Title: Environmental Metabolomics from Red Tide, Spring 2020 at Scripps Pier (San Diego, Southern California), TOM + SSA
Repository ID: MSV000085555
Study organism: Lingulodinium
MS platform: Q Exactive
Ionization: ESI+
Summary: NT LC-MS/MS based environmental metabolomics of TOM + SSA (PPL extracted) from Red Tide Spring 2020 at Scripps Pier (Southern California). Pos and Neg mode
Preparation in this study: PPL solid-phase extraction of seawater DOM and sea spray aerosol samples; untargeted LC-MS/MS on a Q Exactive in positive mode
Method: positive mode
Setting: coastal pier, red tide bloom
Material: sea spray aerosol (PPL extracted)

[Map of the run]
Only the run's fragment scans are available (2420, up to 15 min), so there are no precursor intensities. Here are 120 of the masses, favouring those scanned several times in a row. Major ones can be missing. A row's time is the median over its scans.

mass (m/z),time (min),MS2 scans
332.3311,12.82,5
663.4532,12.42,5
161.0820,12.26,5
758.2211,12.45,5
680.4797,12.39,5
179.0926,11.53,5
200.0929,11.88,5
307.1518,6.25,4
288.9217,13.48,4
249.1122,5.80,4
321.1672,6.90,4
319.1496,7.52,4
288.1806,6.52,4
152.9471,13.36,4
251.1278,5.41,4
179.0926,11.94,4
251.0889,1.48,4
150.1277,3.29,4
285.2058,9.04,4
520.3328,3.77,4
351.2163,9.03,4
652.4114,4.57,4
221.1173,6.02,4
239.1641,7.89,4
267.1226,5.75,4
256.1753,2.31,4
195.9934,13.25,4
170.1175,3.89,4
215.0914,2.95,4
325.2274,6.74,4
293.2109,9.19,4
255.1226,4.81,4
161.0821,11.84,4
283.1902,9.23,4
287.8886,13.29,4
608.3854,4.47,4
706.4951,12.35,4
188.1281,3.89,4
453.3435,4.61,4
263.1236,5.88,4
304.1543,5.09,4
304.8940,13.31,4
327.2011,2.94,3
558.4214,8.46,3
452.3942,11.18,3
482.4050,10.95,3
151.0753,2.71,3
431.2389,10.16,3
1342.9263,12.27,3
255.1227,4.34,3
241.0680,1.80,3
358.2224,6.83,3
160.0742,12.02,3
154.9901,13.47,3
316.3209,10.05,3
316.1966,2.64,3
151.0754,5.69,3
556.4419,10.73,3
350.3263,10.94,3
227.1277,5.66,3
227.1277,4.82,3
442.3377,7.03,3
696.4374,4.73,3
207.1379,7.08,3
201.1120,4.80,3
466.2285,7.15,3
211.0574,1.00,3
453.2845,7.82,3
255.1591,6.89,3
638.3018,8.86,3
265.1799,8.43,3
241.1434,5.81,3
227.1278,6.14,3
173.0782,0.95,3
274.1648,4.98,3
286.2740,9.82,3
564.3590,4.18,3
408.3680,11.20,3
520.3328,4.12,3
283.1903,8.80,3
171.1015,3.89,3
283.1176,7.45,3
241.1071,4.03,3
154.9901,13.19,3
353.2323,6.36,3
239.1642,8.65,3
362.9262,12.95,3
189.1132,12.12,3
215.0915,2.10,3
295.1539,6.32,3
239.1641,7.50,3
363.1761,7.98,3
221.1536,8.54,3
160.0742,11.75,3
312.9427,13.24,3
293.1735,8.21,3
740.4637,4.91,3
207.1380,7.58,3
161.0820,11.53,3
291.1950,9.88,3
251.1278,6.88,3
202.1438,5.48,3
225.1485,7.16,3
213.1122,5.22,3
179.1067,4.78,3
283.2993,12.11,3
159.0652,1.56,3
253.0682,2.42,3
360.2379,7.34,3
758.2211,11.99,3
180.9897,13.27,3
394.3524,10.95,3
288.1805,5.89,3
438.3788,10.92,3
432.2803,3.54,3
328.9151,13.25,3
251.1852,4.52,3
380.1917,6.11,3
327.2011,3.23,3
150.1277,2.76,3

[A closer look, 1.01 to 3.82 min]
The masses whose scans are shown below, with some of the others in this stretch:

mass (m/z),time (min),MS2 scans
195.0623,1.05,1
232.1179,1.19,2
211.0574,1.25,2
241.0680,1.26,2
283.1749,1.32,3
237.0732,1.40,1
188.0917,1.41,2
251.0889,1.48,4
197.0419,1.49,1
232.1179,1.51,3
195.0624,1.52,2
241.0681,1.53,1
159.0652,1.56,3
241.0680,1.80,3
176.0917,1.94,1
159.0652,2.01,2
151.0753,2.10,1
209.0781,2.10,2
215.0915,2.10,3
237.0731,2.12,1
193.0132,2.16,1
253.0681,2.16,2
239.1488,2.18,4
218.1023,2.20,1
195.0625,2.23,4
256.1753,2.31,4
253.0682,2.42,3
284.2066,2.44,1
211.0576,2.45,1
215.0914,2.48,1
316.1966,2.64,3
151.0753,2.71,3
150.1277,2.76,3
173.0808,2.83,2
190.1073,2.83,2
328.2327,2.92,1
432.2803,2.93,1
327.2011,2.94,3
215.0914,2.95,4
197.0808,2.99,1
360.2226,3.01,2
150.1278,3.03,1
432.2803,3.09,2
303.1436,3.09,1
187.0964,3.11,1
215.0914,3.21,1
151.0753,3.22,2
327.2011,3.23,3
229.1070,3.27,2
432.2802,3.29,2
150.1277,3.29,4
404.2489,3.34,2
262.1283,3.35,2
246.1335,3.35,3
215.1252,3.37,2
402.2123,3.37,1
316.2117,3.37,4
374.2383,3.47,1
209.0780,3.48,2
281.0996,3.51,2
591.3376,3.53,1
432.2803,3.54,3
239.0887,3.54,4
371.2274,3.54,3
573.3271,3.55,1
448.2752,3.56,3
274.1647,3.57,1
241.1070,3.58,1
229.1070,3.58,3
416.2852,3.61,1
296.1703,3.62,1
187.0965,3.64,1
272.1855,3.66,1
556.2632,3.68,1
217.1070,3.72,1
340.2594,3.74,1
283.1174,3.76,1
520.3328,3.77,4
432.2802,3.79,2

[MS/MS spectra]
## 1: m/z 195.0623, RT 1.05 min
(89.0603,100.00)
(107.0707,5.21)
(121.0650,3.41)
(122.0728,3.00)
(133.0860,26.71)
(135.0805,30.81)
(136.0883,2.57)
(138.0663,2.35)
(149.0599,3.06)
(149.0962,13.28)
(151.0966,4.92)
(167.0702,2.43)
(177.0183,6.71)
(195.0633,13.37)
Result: Small ions: 107.0707 C4H11O3+, 89.0603 C4H9O2+. Possible markers: 89.0603 (polyethylene glycol unit).

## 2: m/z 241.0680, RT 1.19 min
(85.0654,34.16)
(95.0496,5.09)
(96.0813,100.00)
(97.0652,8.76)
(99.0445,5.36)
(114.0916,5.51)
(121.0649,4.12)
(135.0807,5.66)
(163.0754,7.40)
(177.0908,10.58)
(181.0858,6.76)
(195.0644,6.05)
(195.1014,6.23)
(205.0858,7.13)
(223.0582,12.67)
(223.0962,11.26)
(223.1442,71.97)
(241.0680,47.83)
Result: Ion C9H14NaO6+, likely [M+Na]+ of C9H14O6; structure open. Much of the strong signal is not assigned to this ion.

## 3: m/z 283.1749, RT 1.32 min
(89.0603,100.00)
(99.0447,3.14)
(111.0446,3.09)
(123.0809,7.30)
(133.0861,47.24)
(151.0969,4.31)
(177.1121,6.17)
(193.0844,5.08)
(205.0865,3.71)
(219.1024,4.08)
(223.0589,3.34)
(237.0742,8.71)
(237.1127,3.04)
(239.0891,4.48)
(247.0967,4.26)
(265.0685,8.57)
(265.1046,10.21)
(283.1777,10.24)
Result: [M+H]+ of C12H26O7; best candidate, uncertain: Hexaethylene glycol, OCCOCCOCCOCCOCCOCCO. (p = 0.61). Class: Organooxygen compounds.
Annotated peaks:
  m/z 89.0603 C4H9O2+ loss of C8H18O5
  m/z 151.0969 C6H15O4+ loss of C6H12O3
  m/z 177.1121 C8H17O4+ loss of C4H10O3
  m/z 283.1777 precursor
Candidates for C12H26O7 [M+H]+, with the chance of each:
  Hexaethylene glycol, OCCOCCOCCOCCOCCOCCO: 0.61
  other: 0.39

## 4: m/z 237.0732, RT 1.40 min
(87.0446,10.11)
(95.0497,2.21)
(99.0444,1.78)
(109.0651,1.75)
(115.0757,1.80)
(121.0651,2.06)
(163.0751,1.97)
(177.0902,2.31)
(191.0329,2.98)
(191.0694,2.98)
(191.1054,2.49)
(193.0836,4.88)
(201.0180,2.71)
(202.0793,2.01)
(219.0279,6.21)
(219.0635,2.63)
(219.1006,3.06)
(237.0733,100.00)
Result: Ion C10H14NaO5+, likely [M+Na]+ of C10H14O5; structure open. (p = 0.85).
Annotated peaks:
  m/z 87.0446 C4H7O2+ loss of C6H7NaO3
  m/z 95.0497 C6H7O+ loss of C4H7NaO4
  m/z 99.0444 C5H7O2+ loss of C5H7NaO3
  m/z 109.0651 C7H9O+ loss of C3H5NaO4
  m/z 115.0757 C6H11O2+ loss of C4H3NaO3
  m/z 121.0651 C8H9O+ loss of C2H5NaO4
  m/z 163.0751 C10H11O2+
  m/z 191.0329 C8H8NaO4+ loss of C2H6O
  m/z 193.0836 C9H14NaO3+ loss of CO2
  m/z 219.0635 C10H12NaO4+ loss of H2O
  m/z 237.0733 precursor

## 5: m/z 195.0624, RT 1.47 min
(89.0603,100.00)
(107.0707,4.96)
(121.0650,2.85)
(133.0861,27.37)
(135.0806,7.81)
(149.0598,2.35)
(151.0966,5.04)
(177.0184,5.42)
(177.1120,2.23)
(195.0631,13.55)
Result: Tentative composition C6H15N2OS2+. A better scan would help confirm this. Much of the strong signal is not assigned to this ion.

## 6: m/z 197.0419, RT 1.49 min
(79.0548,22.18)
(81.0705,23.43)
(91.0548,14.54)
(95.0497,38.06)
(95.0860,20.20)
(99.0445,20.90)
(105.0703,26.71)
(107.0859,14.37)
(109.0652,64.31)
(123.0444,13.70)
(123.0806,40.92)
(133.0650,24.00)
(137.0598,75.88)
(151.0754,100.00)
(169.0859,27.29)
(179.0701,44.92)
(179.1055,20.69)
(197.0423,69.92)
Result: Tentative composition C7H10NaO5+. Much of the strong signal is not assigned to this ion.

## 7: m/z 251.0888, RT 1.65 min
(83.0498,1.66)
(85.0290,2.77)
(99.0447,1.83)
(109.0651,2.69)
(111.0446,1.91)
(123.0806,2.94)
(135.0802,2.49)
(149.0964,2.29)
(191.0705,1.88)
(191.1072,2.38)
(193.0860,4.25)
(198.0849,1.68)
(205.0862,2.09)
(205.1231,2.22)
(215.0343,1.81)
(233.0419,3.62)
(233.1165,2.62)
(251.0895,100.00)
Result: Small ions: 111.0446 C6H7O2+, 109.0651 C7H9O+, 99.0447 C5H7O2+, 85.0290 C4H5O2+, 83.0498 C5H7O+.

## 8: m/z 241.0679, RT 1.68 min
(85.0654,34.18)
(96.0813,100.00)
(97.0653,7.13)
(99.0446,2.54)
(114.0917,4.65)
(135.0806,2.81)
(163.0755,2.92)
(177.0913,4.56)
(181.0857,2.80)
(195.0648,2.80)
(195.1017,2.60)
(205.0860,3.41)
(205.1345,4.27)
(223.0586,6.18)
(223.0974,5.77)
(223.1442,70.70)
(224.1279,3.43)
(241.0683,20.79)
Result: Ion C9H14NaO6+, likely [M+Na]+ of C9H14O6; structure open. Much of the strong signal is not assigned to this ion.

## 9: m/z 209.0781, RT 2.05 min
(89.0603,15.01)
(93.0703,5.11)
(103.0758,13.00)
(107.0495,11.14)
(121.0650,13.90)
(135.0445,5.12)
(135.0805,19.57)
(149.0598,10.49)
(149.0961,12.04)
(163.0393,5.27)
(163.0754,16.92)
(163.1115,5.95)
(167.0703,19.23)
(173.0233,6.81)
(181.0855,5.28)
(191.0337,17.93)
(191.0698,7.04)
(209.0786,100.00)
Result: Ion C9H14NaO4+, likely [M+Na]+ of C9H14O4; structure open. A better scan would help confirm this. (p = 0.76).
Annotated peaks:
  m/z 89.0603 C4H9O2+ loss of C5H5NaO2
  m/z 93.0703 C7H9+ loss of C2H5NaO4
  m/z 103.0758 C5H11O2+ loss of C4H3NaO2
  m/z 107.0495 C7H7O+
  m/z 121.0650 C8H9O+
  m/z 135.0445 C8H7O2+
  m/z 149.0598 C9H9O2+
  m/z 167.0703 C9H11O3+
  m/z 209.0786 precursor

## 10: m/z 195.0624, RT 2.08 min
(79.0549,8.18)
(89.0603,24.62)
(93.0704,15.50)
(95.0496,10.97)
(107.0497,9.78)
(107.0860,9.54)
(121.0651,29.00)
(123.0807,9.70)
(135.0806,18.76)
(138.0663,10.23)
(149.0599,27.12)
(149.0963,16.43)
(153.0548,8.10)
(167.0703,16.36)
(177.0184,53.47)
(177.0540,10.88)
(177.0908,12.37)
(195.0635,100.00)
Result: Tentative composition C8H12NaO4+.

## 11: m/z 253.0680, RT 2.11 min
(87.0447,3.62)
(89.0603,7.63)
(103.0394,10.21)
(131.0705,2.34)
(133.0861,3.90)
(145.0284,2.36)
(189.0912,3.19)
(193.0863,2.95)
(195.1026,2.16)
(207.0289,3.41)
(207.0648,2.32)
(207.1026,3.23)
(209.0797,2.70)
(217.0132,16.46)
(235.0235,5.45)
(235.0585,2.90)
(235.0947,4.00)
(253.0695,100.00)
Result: Ion C10H14NaO6+, likely [M+Na]+ of C10H14O6; structure open.

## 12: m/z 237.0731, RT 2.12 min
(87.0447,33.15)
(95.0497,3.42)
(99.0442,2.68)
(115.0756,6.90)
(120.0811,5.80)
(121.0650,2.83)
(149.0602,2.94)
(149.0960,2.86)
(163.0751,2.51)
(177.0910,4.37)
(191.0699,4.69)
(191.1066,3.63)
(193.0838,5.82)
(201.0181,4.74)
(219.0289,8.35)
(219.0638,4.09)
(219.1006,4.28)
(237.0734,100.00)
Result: Mass differences fit H2O to 219.0638, CO2 to 193.0838. Small ions: 121.0650 C8H9O+, 115.0756 C6H11O2+, 99.0442 C5H7O2+, 95.0497 C6H7O+, 87.0447 C4H7O2+. Candidate ion formulas, none certain: C10H14NaO5+, score 0.26.

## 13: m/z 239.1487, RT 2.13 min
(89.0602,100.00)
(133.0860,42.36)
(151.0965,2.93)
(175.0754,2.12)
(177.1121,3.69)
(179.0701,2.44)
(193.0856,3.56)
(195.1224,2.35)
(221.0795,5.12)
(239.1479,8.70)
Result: [M+H]+ of C10H22O6; best candidate, uncertain: pentaethylene glycol, OCCOCCOCCOCCOCCO. (p = 0.58).
Annotated peaks:
  m/z 89.0602 C4H9O2+ loss of C6H14O4
  m/z 239.1479 precursor
Candidates for C10H22O6 [M+H]+, with the chance of each:
  pentaethylene glycol, OCCOCCOCCOCCOCCO: 0.58
  other: 0.42

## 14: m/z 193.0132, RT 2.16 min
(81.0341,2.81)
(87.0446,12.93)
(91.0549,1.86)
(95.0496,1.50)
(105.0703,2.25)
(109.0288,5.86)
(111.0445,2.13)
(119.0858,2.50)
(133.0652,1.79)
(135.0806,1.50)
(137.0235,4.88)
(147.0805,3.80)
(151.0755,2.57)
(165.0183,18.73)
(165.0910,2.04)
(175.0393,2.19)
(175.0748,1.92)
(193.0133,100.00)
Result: Ion C9H5O5+, likely [M+H]+ of C9H4O5; structure open.

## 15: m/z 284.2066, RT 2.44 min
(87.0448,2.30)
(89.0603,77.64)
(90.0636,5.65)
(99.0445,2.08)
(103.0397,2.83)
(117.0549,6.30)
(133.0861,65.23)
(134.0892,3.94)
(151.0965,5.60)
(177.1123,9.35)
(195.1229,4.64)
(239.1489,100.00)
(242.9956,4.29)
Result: [M+NH4]+ of C12H26O6; best candidate, uncertain: 3,6,9,12,15-Pentaoxaheptadecan-1-ol, CCOCCOCCOCCOCCOCCO. (p = 0.54).
Annotated peaks:
  m/z 89.0603 C4H9O2+
  m/z 117.0549 C5H9O3+
  m/z 151.0965 C6H15O4+ loss of C6H15NO2
  m/z 195.1229 C8H19O5+ loss of C4H11NO
  m/z 239.1489 C10H23O6+ loss of C2H7N
Candidates for C12H26O6 [M+NH4]+, with the chance of each:
  3,6,9,12,15-Pentaoxaheptadecan-1-ol, CCOCCOCCOCCOCCOCCO: 0.54
  other: 0.46

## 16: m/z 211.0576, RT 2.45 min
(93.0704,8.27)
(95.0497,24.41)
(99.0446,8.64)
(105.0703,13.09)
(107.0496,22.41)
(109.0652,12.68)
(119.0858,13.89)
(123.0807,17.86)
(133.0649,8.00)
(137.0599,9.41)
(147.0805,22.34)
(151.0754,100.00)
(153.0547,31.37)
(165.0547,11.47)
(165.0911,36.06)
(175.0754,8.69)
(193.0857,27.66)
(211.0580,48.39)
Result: Small ions: 109.0652 C7H9O+, 99.0446 C5H7O2+, 95.0497 C6H7O+.

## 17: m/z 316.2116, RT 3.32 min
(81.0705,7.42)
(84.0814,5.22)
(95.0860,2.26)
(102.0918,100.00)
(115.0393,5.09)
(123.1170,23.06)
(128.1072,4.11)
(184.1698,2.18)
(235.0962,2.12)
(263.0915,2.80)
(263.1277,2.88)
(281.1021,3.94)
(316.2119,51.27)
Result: Ion C16H30NO5+, likely [M+H]+ of C16H29NO5; structure open. (p = 0.89).
Annotated peaks:
  m/z 81.0705 C6H9+
  m/z 84.0814 C5H10N+
  m/z 102.0918 C5H12NO+
  m/z 115.0393 C5H7O3+
  m/z 123.1170 C9H15+ loss of C7H15NO5
  m/z 128.1072 C7H14NO+ loss of C9H16O4
  m/z 316.2119 precursor
Candidates for C16H29NO5 [M+H]+, with the chance of each:
  COC(=O)CCC(=O)OCCN1C(C)(C)CC(O)CC1(C)C: 0.11
  CC1(C)CC(OC(=O)CCCC(=O)O)CC(C)(C)N1CCO (in silico): 0.03
  COC(=O)CCC(=O)OC1CC(C)(C)N(CCO)C(C)(C)C1 (in silico): 0.03
  other: 0.83

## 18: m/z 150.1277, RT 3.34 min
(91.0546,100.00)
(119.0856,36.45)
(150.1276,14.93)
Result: The ion is C10H16N+. (p = 1.00).
Annotated peaks:
  m/z 91.0546 C7H7+ loss of C3H9N
  m/z 119.0856 C9H11+ loss of CH5N
  m/z 150.1276 precursor

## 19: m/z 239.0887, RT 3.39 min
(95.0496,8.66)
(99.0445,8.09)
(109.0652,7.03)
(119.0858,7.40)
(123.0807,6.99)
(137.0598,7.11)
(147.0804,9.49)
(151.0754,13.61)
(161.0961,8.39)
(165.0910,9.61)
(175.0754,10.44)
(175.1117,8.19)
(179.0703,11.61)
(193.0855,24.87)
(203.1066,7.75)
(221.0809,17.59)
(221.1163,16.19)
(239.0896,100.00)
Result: Tentative composition C10H16NaO5+. (p = 0.61).
Annotated peaks:
  m/z 95.0496 C6H7O+ loss of C4H9NaO4
  m/z 99.0445 C5H7O2+ loss of C5H9NaO3
  m/z 109.0652 C7H9O+ loss of C3H7NaO4
  m/z 119.0858 C9H11+
  m/z 137.0598 C8H9O2+
  m/z 147.0804 C10H11O+
  m/z 151.0754 C9H11O2+
  m/z 165.0910 C10H13O2+
  m/z 179.0703 C10H11O3+
  m/z 239.0896 precursor

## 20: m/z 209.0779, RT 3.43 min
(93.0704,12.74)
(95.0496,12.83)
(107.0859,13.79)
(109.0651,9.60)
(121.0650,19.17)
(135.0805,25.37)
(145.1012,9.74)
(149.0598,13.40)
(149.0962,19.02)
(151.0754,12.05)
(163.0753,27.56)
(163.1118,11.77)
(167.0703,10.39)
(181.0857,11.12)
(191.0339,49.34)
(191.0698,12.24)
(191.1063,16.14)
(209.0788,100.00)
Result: Ion C9H14NaO4+, likely [M+Na]+ of C9H14O4; structure open. This ion alone may not settle the call. (p = 0.71).
Annotated peaks:
  m/z 93.0704 C7H9+ loss of C2H5NaO4
  m/z 95.0496 C6H7O+ loss of C3H7NaO3
  m/z 107.0859 C8H11+ loss of CH3NaO4
  m/z 109.0651 C7H9O+ loss of C2H5NaO3
  m/z 121.0650 C8H9O+
  m/z 149.0598 C9H9O2+
  m/z 151.0754 C9H11O2+
  m/z 167.0703 C9H11O3+
  m/z 209.0788 precursor

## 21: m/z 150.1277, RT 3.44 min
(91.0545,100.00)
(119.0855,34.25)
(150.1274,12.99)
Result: The ion is C10H16N+. (p = 1.00).
Annotated peaks:
  m/z 91.0545 C7H7+ loss of C3H9N
  m/z 119.0855 C9H11+ loss of CH5N
  m/z 150.1274 precursor

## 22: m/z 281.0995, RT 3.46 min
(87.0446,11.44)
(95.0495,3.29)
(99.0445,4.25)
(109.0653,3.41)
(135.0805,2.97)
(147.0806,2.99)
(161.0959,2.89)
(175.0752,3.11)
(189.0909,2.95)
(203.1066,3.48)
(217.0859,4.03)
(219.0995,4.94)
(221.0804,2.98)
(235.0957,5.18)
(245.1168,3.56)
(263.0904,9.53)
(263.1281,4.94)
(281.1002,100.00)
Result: Ion C12H18NaO6+, likely [M+Na]+ of C12H18O6; structure open. (p = 0.81).
Annotated peaks:
  m/z 87.0446 C4H7O2+ loss of C8H11NaO4
  m/z 95.0495 C6H7O+ loss of C6H11NaO5
  m/z 99.0445 C5H7O2+ loss of C7H11NaO4
  m/z 109.0653 C7H9O+ loss of C5H9NaO5
  m/z 147.0806 C10H11O+
  m/z 161.0959 C11H13O+
  m/z 175.0752 C11H11O2+
  m/z 189.0909 C12H13O2+
  m/z 219.0995 C11H16NaO3+ loss of CH2O3
  m/z 221.0804 C12H13O4+
  m/z 263.0904 C12H16NaO5+ loss of H2O
  m/z 281.1002 precursor

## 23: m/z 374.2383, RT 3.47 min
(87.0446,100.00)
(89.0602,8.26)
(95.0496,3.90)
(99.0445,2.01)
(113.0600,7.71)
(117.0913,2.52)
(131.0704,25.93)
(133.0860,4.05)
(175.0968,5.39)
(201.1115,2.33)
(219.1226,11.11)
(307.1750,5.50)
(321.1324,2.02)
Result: Tentative composition C15H36NO9+. (p = 0.66).
Annotated peaks:
  m/z 87.0446 C4H7O2+
  m/z 89.0602 C4H9O2+
  m/z 113.0600 C6H9O2+
  m/z 131.0704 C6H11O3+
  m/z 175.0968 C8H15O4+
  m/z 307.1750 C14H27O7+
Candidates for C15H32O9 [M+NH4]+, with the chance of each:
  COC(O)COCCOCCOCCOCCOCCOCCO: 0.41
  other: 0.59

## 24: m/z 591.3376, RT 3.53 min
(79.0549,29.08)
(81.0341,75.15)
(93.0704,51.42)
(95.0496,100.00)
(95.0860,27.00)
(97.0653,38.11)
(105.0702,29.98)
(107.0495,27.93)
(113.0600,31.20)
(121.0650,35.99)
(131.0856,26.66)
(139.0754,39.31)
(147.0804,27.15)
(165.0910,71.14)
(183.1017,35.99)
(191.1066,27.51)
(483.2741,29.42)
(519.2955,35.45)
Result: Tentative composition C29H51O12+. This ion alone may not settle the call. (p = 0.73).
Annotated peaks:
  m/z 79.0549 C6H7+
  m/z 81.0341 C5H5O+
  m/z 93.0704 C7H9+
  m/z 95.0496 C6H7O+
  m/z 95.0860 C7H11+
  m/z 97.0653 C6H9O+
  m/z 105.0702 C8H9+
  m/z 107.0495 C7H7O+
  m/z 113.0600 C6H9O2+
  m/z 121.0650 C8H9O+
  m/z 131.0856 C10H11+
  m/z 139.0754 C8H11O2+
  m/z 147.0804 C10H11O+
  m/z 165.0910 C10H13O2+
  m/z 183.1017 C10H15O3+
  m/z 191.1066 C12H15O2+
  m/z 519.2955 C29H43O8+

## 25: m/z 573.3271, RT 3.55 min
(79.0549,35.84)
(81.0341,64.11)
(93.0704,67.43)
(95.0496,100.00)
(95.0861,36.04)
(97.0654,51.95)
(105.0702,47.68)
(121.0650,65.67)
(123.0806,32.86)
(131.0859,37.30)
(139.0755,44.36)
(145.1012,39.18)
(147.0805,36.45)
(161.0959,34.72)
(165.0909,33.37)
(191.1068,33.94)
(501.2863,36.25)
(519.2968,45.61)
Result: Ion C29H49O11+, likely [M+H]+ of C29H48O11; structure open. (p = 0.77).
Annotated peaks:
  m/z 79.0549 C6H7+
  m/z 81.0341 C5H5O+
  m/z 93.0704 C7H9+
  m/z 95.0496 C6H7O+
  m/z 95.0861 C7H11+
  m/z 97.0654 C6H9O+
  m/z 105.0702 C8H9+
  m/z 121.0650 C8H9O+
  m/z 131.0859 C10H11+
  m/z 139.0755 C8H11O2+
  m/z 145.1012 C11H13+
  m/z 147.0805 C10H11O+
  m/z 161.0959 C11H13O+
  m/z 165.0909 C10H13O2+
  m/z 191.1068 C12H15O2+
  m/z 501.2863 C29H41O7+
  m/z 519.2968 C29H43O8+ loss of 3 H2O

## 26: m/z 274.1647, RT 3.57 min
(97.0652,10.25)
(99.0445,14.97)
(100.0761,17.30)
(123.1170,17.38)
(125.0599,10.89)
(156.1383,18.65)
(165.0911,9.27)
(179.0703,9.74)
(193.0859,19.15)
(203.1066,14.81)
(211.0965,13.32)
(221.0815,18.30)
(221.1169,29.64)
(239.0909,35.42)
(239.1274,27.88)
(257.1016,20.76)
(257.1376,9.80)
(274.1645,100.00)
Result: Tentative composition C13H24NO5+. (p = 0.88).
Annotated peaks:
  m/z 97.0652 C6H9O+ loss of C7H15NO4
  m/z 99.0445 C5H7O2+ loss of C8H17NO3
  m/z 123.1170 C9H15+ loss of C4H9NO5
  m/z 125.0599 C7H9O2+ loss of C6H15NO3
  m/z 156.1383 C9H18NO+ loss of C4H6O4
  m/z 165.0911 C10H13O2+
  m/z 179.0703 C10H11O3+
  m/z 193.0859 C11H13O3+
  m/z 203.1066 C13H15O2+
  m/z 211.0965 C11H15O4+
  m/z 221.1169 C13H17O3+ loss of 2 H2O + NH3
  m/z 239.1274 C13H19O4+ loss of H2O + NH3
  m/z 274.1645 precursor

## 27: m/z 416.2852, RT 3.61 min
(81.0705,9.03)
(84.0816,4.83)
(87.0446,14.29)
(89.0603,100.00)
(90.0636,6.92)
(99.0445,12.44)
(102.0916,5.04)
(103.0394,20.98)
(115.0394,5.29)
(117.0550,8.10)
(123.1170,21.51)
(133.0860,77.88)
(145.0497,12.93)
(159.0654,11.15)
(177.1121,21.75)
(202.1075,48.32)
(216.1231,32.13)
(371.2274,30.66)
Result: Tentative composition C18H42NO9+. A better scan would help confirm this. (p = 0.82).
Annotated peaks:
  m/z 81.0705 C6H9+
  m/z 87.0446 C4H7O2+
  m/z 89.0603 C4H9O2+
  m/z 99.0445 C5H7O2+
  m/z 103.0394 C4H7O3+
  m/z 115.0394 C5H7O3+
  m/z 117.0550 C5H9O3+
  m/z 123.1170 C9H15+
  m/z 145.0497 C6H9O4+
  m/z 159.0654 C7H11O4+
  m/z 177.1121 C8H17O4+
  m/z 202.1075 C9H16NO4+
  m/z 216.1231 C10H18NO4+
  m/z 371.2274 C16H35O9+ loss of C2H7N

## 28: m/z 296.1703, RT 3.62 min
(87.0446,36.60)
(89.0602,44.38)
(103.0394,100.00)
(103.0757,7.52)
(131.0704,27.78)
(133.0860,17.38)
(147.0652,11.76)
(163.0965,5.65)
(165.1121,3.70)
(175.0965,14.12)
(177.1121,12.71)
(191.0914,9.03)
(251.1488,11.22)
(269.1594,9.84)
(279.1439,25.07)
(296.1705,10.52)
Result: [M+NH4]+ of C12H22O7; best candidate, uncertain: 1,4,7,10,13,16-hexaoxacyclooctadecan-2-one, O=C1COCCOCCOCCOCCOCCO1. (p = 0.66).
Annotated peaks:
  m/z 87.0446 C4H7O2+
  m/z 89.0602 C4H9O2+
  m/z 103.0394 C4H7O3+ loss of C8H19NO4
  m/z 103.0757 C5H11O2+ loss of C7H15NO5
  m/z 131.0704 C6H11O3+ loss of C6H15NO4
  m/z 147.0652 C6H11O4+ loss of C6H15NO3
  m/z 163.0965 C7H15O4+ loss of C5H11NO3
  m/z 175.0965 C8H15O4+ loss of C4H11NO3
  m/z 177.1121 C8H17O4+ loss of C4H9NO3
  m/z 191.0914 C8H15O5+ loss of C4H11NO2
  m/z 251.1488 C11H23O6+ loss of CH3NO
  m/z 269.1594 C11H25O7+ loss of HCN
  m/z 279.1439 C12H23O7+ loss of NH3
  m/z 296.1705 precursor
Candidates for C12H22O7 [M+NH4]+, with the chance of each:
  1,4,7,10,13,16-hexaoxacyclooctadecan-2-one, O=C1COCCOCCOCCOCCOCCO1: 0.66
  other: 0.34

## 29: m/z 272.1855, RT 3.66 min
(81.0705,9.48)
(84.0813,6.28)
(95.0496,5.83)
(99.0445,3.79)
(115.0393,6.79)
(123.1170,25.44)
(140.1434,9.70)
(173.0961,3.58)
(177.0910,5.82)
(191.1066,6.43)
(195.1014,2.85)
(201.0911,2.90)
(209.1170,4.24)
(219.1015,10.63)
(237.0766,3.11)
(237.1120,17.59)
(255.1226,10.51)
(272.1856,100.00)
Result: Ion C14H26NO4+, likely [M+H]+ of C14H25NO4; structure open. (p = 0.82).
Annotated peaks:
  m/z 81.0705 C6H9+ loss of C8H17NO4
  m/z 84.0813 C5H10N+ loss of C9H16O4
  m/z 95.0496 C6H7O+ loss of C8H19NO3
  m/z 99.0445 C5H7O2+ loss of C9H19NO2
  m/z 115.0393 C5H7O3+ loss of C9H19NO
  m/z 123.1170 C9H15+ loss of C5H11NO4
  m/z 140.1434 C9H18N+ loss of C5H8O4
  m/z 173.0961 C12H13O+
  m/z 177.0910 C11H13O2+
  m/z 191.1066 C12H15O2+
  m/z 195.1014 C11H15O3+
  m/z 209.1170 C12H17O3+
  m/z 272.1856 precursor
Candidates for C14H25NO4 [M+H]+, with the chance of each:
  CC1(C)CC(OC(=O)CCCC(=O)O)CC(C)(C)N1: 0.09
  COC(=O)CCC(=O)OC1CC(C)(C)NC(C)(C)C1: 0.06
  other: 0.85

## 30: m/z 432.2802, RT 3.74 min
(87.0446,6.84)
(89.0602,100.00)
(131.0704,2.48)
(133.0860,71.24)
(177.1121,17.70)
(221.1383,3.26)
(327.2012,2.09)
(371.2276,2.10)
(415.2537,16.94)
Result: [M+NH4]+ of C18H38O10, probably Nonaethylene glycol, OCCOCCOCCOCCOCCOCCOCCOCCOCCO. (p = 0.88).
Annotated peaks:
  m/z 87.0446 C4H7O2+
  m/z 89.0602 C4H9O2+ (piece *CCOCCO)
  m/z 177.1121 C8H17O4+ (piece *CCOCCOCCOCCO)
  m/z 415.2537 C18H39O10+ loss of NH3
Candidates for C18H38O10 [M+NH4]+, with the chance of each:
  Nonaethylene glycol, OCCOCCOCCOCCOCCOCCOCCOCCOCCO: 0.88
  other: 0.12

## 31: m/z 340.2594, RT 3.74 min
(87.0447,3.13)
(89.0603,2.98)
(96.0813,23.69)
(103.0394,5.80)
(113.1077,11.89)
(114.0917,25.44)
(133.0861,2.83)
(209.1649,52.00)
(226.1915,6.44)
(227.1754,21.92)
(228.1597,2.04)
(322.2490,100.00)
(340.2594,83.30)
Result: [M+H]+ of C18H33N3O3, probably O=C1CCCCCNC(=O)CCCCCNC(=O)CCCCCN1. (p = 0.75).
Annotated peaks:
  m/z 96.0813 C6H10N+
  m/z 103.0394 C4H7O3+
  m/z 113.1077 C6H13N2+
  m/z 114.0917 C6H12NO+
  m/z 209.1649 C12H21N2O+ loss of C6H13NO2
  m/z 226.1915 C12H24N3O+ loss of C6H10O2
  m/z 227.1754 C12H23N2O2+ loss of C6H11NO
  m/z 322.2490 C18H32N3O2+ loss of H2O
  m/z 340.2594 precursor
Candidates for C18H33N3O3 [M+H]+, with the chance of each:
  O=C1CCCCCNC(=O)CCCCCNC(=O)CCCCCN1: 0.75
  other: 0.25

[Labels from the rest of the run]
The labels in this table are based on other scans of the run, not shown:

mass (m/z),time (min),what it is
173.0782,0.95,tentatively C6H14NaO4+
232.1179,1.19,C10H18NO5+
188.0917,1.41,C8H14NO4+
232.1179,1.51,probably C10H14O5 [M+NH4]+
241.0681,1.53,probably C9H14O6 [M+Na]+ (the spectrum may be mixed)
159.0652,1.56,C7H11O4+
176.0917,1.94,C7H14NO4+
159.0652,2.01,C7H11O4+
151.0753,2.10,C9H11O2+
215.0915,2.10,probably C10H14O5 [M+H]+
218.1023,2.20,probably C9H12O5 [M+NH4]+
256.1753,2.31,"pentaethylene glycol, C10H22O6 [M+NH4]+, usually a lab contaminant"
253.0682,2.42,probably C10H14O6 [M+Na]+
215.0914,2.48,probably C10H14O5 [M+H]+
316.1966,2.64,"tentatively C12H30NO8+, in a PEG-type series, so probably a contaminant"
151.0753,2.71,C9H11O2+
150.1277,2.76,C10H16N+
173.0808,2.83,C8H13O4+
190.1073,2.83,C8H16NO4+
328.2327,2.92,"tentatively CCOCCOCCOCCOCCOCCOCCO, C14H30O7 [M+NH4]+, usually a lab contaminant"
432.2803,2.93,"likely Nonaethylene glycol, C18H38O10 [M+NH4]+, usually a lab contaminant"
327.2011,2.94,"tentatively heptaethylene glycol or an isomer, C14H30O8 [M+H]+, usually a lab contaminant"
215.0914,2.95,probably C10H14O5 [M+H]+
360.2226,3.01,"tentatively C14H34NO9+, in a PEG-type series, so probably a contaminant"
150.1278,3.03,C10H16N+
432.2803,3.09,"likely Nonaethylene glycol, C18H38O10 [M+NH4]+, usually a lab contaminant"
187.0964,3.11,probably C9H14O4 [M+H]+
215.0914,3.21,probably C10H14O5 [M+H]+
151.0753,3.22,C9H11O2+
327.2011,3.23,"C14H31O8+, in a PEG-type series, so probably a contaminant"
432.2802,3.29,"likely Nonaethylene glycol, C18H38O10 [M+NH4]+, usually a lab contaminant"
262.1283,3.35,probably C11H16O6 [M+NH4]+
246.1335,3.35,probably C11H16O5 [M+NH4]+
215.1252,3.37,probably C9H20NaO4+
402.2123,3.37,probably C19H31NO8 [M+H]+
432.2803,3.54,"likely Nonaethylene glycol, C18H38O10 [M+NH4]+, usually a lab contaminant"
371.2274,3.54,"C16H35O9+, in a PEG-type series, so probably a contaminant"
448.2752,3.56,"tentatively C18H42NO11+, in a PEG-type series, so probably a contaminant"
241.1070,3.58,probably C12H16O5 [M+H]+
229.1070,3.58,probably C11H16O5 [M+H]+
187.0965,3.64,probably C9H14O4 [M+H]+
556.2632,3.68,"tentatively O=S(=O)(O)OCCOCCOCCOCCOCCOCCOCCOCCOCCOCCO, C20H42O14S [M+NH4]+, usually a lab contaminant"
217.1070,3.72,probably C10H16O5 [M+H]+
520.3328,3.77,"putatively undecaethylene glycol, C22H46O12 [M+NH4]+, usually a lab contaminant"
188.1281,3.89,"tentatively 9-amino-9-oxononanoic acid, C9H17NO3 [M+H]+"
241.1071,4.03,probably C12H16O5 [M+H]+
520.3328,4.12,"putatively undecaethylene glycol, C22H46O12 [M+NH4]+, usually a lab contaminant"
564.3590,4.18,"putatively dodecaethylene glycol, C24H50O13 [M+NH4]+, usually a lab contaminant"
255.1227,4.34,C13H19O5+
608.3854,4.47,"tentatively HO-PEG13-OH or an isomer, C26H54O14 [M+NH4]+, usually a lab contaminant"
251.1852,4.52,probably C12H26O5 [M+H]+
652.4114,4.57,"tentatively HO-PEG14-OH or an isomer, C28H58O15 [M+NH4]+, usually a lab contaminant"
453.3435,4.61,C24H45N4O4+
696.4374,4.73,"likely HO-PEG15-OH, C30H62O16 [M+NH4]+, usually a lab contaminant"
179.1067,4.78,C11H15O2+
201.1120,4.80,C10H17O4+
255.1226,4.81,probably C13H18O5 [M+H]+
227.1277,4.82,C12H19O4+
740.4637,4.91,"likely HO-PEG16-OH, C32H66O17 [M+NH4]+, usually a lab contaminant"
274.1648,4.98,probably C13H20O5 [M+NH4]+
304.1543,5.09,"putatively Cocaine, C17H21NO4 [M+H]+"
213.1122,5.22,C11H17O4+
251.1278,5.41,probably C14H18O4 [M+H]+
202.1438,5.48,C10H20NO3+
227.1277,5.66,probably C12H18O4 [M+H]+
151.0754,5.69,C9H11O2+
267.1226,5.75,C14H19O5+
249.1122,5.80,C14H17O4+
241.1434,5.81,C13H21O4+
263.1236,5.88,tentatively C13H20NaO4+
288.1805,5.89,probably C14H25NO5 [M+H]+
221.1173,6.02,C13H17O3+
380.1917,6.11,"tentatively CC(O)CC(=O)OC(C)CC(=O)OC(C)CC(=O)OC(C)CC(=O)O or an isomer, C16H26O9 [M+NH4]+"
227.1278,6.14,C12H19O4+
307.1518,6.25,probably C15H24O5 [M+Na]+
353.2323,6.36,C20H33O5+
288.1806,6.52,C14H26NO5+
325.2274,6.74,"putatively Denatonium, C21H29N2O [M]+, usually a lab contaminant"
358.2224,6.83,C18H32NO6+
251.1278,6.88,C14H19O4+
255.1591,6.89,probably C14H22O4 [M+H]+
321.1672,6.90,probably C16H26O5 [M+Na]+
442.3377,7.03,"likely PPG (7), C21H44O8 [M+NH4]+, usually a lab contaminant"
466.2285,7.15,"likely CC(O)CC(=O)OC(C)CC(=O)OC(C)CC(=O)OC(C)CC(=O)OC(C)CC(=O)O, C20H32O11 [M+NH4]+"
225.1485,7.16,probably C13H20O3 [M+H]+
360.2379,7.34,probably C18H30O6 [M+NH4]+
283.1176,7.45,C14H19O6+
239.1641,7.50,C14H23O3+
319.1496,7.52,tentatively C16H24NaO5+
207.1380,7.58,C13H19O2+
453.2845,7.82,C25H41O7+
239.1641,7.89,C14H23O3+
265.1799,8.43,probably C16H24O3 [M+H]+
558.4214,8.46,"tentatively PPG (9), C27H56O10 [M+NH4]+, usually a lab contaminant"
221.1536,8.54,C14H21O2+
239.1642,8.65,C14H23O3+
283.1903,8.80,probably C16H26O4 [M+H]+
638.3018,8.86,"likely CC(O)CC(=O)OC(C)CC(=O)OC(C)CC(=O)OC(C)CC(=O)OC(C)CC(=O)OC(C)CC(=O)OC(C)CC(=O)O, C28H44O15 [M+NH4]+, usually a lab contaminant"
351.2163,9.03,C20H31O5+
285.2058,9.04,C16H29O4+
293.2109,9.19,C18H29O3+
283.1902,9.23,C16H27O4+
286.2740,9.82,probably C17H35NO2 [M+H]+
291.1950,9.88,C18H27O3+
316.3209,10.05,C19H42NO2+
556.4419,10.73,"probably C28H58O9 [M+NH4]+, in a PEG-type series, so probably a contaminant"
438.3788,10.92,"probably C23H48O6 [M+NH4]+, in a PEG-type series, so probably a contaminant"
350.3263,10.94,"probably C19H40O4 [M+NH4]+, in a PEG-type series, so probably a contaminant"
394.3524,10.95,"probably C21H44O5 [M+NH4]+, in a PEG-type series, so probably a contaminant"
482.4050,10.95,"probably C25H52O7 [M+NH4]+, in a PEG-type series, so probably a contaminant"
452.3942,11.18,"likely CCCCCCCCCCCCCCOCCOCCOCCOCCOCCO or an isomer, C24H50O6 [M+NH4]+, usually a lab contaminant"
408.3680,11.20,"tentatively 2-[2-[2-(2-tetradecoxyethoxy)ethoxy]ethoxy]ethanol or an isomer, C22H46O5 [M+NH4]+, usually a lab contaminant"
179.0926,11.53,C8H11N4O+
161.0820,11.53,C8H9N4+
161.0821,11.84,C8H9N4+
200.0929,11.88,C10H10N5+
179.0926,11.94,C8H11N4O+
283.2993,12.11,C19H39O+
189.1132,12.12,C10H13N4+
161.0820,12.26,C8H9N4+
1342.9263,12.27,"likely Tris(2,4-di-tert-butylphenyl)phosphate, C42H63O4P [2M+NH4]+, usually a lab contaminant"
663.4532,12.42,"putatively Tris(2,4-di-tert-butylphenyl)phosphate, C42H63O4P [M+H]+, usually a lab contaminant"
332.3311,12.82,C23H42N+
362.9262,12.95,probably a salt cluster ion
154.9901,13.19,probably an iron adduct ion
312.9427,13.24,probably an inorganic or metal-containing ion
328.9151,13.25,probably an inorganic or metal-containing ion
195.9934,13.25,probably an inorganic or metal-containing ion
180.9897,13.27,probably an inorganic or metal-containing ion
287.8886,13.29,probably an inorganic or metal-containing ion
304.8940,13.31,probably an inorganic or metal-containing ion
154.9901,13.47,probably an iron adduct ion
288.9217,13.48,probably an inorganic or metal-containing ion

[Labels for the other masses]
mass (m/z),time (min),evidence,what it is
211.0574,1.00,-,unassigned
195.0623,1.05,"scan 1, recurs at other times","unassigned (perhaps background, or a peak's tail)"
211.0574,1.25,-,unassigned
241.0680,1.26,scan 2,probably C9H14O6 [M+Na]+ (the spectrum may be mixed)
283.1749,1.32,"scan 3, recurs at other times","tentatively Hexaethylene glycol, C12H26O7 [M+H]+, usually a lab contaminant (perhaps background, or a peak's tail)"
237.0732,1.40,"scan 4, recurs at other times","probably C10H14O5 [M+Na]+ (perhaps background, or a peak's tail)"
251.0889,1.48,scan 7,unassigned
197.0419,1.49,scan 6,tentatively C7H10NaO5+ (the spectrum may be mixed)
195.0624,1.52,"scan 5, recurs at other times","tentatively C6H15N2OS2+ (the spectrum may be mixed) (perhaps background, or a peak's tail)"
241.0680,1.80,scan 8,probably C9H14O6 [M+Na]+ (the spectrum may be mixed)
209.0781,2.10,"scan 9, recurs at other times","probably C9H14O4 [M+Na]+ (perhaps background, or a peak's tail)"
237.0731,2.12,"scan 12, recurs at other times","unassigned (perhaps background, or a peak's tail)"
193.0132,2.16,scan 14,probably C9H4O5 [M+H]+
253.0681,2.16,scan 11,probably C10H14O6 [M+Na]+
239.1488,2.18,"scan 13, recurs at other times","tentatively pentaethylene glycol, C10H22O6 [M+H]+, usually a lab contaminant (perhaps background, or a peak's tail)"
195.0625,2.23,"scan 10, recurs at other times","tentatively C8H12NaO4+ (perhaps background, or a peak's tail)"
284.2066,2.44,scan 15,"tentatively 3,6,9,12,15-Pentaoxaheptadecan-1-ol, C12H26O6 [M+NH4]+, usually a lab contaminant"
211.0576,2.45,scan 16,unassigned
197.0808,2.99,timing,probably [M+H-H2O]+ of the molecule that gives 215.0914 (C10H14O5)
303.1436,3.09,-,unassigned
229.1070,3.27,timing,probably [M+H]+ of the molecule that gives 246.1335 (C11H16O5)
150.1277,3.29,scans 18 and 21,C10H16N+
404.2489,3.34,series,"likely a PEG-type polymer or detergent, in a series 44.026 Da apart in neutral mass"
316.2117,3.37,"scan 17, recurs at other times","probably C16H29NO5 [M+H]+ (perhaps background, or a peak's tail)"
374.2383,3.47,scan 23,tentatively C15H36NO9+
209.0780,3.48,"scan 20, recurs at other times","probably C9H14O4 [M+Na]+ (perhaps background, or a peak's tail)"
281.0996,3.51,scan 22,probably C12H18O6 [M+Na]+
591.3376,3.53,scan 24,tentatively C29H51O12+
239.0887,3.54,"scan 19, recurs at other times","tentatively C10H16NaO5+ (perhaps background, or a peak's tail)"
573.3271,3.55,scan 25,probably C29H48O11 [M+H]+
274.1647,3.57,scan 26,tentatively C13H24NO5+
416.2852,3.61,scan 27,tentatively C18H42NO9+
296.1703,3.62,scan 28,"tentatively 1,4,7,10,13,16-hexaoxacyclooctadecan-2-one, C12H22O7 [M+NH4]+, usually a lab contaminant"
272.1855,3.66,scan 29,probably C14H25NO4 [M+H]+
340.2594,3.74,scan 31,"likely O=C1CCCCCNC(=O)CCCCCNC(=O)CCCCCN1, C18H33N3O3 [M+H]+, usually a lab contaminant"
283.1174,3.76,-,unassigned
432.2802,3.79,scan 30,"likely Nonaethylene glycol, C18H38O10 [M+NH4]+, usually a lab contaminant"
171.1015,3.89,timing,probably [M+H-NH3]+ of the molecule that gives 188.1281 (tentatively 9-amino-9-oxononanoic acid)
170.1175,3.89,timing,probably [M+H-H2O]+ of the molecule that gives 188.1281 (tentatively 9-amino-9-oxononanoic acid)
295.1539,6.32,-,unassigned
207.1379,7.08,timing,probably [M+H-H2O]+ of the molecule that gives 225.1485 (C13H20O3)
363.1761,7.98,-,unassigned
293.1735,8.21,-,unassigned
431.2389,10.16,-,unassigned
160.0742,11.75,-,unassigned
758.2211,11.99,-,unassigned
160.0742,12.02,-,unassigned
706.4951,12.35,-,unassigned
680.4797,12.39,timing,"probably [M+NH4]+ of the molecule that gives 663.4532 (putatively Tris(2,4-di-tert-butylphenyl)phosphate), usually a lab contaminant"
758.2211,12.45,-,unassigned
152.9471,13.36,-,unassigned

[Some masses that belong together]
- At 2.95 min, 2 masses probably come from one molecule, C10H14O5: 215.0914 [M+H]+ and 197.0808 [M+H-H2O]+.
- At 3.35 min, 2 masses probably come from one molecule, C11H16O5: 246.1335 [M+NH4]+ and 229.1070 [M+H]+.
- At 3.89 min, 3 masses probably come from one molecule, tentatively 9-amino-9-oxononanoic acid (C9H17NO3): 188.1281 [M+H]+, 170.1175 [M+H-H2O]+ and 171.1015 [M+H-NH3]+.
- At 7.16 min, 2 masses probably come from one molecule, C13H20O3: 225.1485 [M+H]+ and 207.1379 [M+H-H2O]+.
- At 12.42 min, 2 masses probably come from one molecule, putatively Tris(2,4-di-tert-butylphenyl)phosphate (C42H63O4P), usually a lab contaminant: 663.4532 [M+H]+ and 680.4797 [M+NH4]+.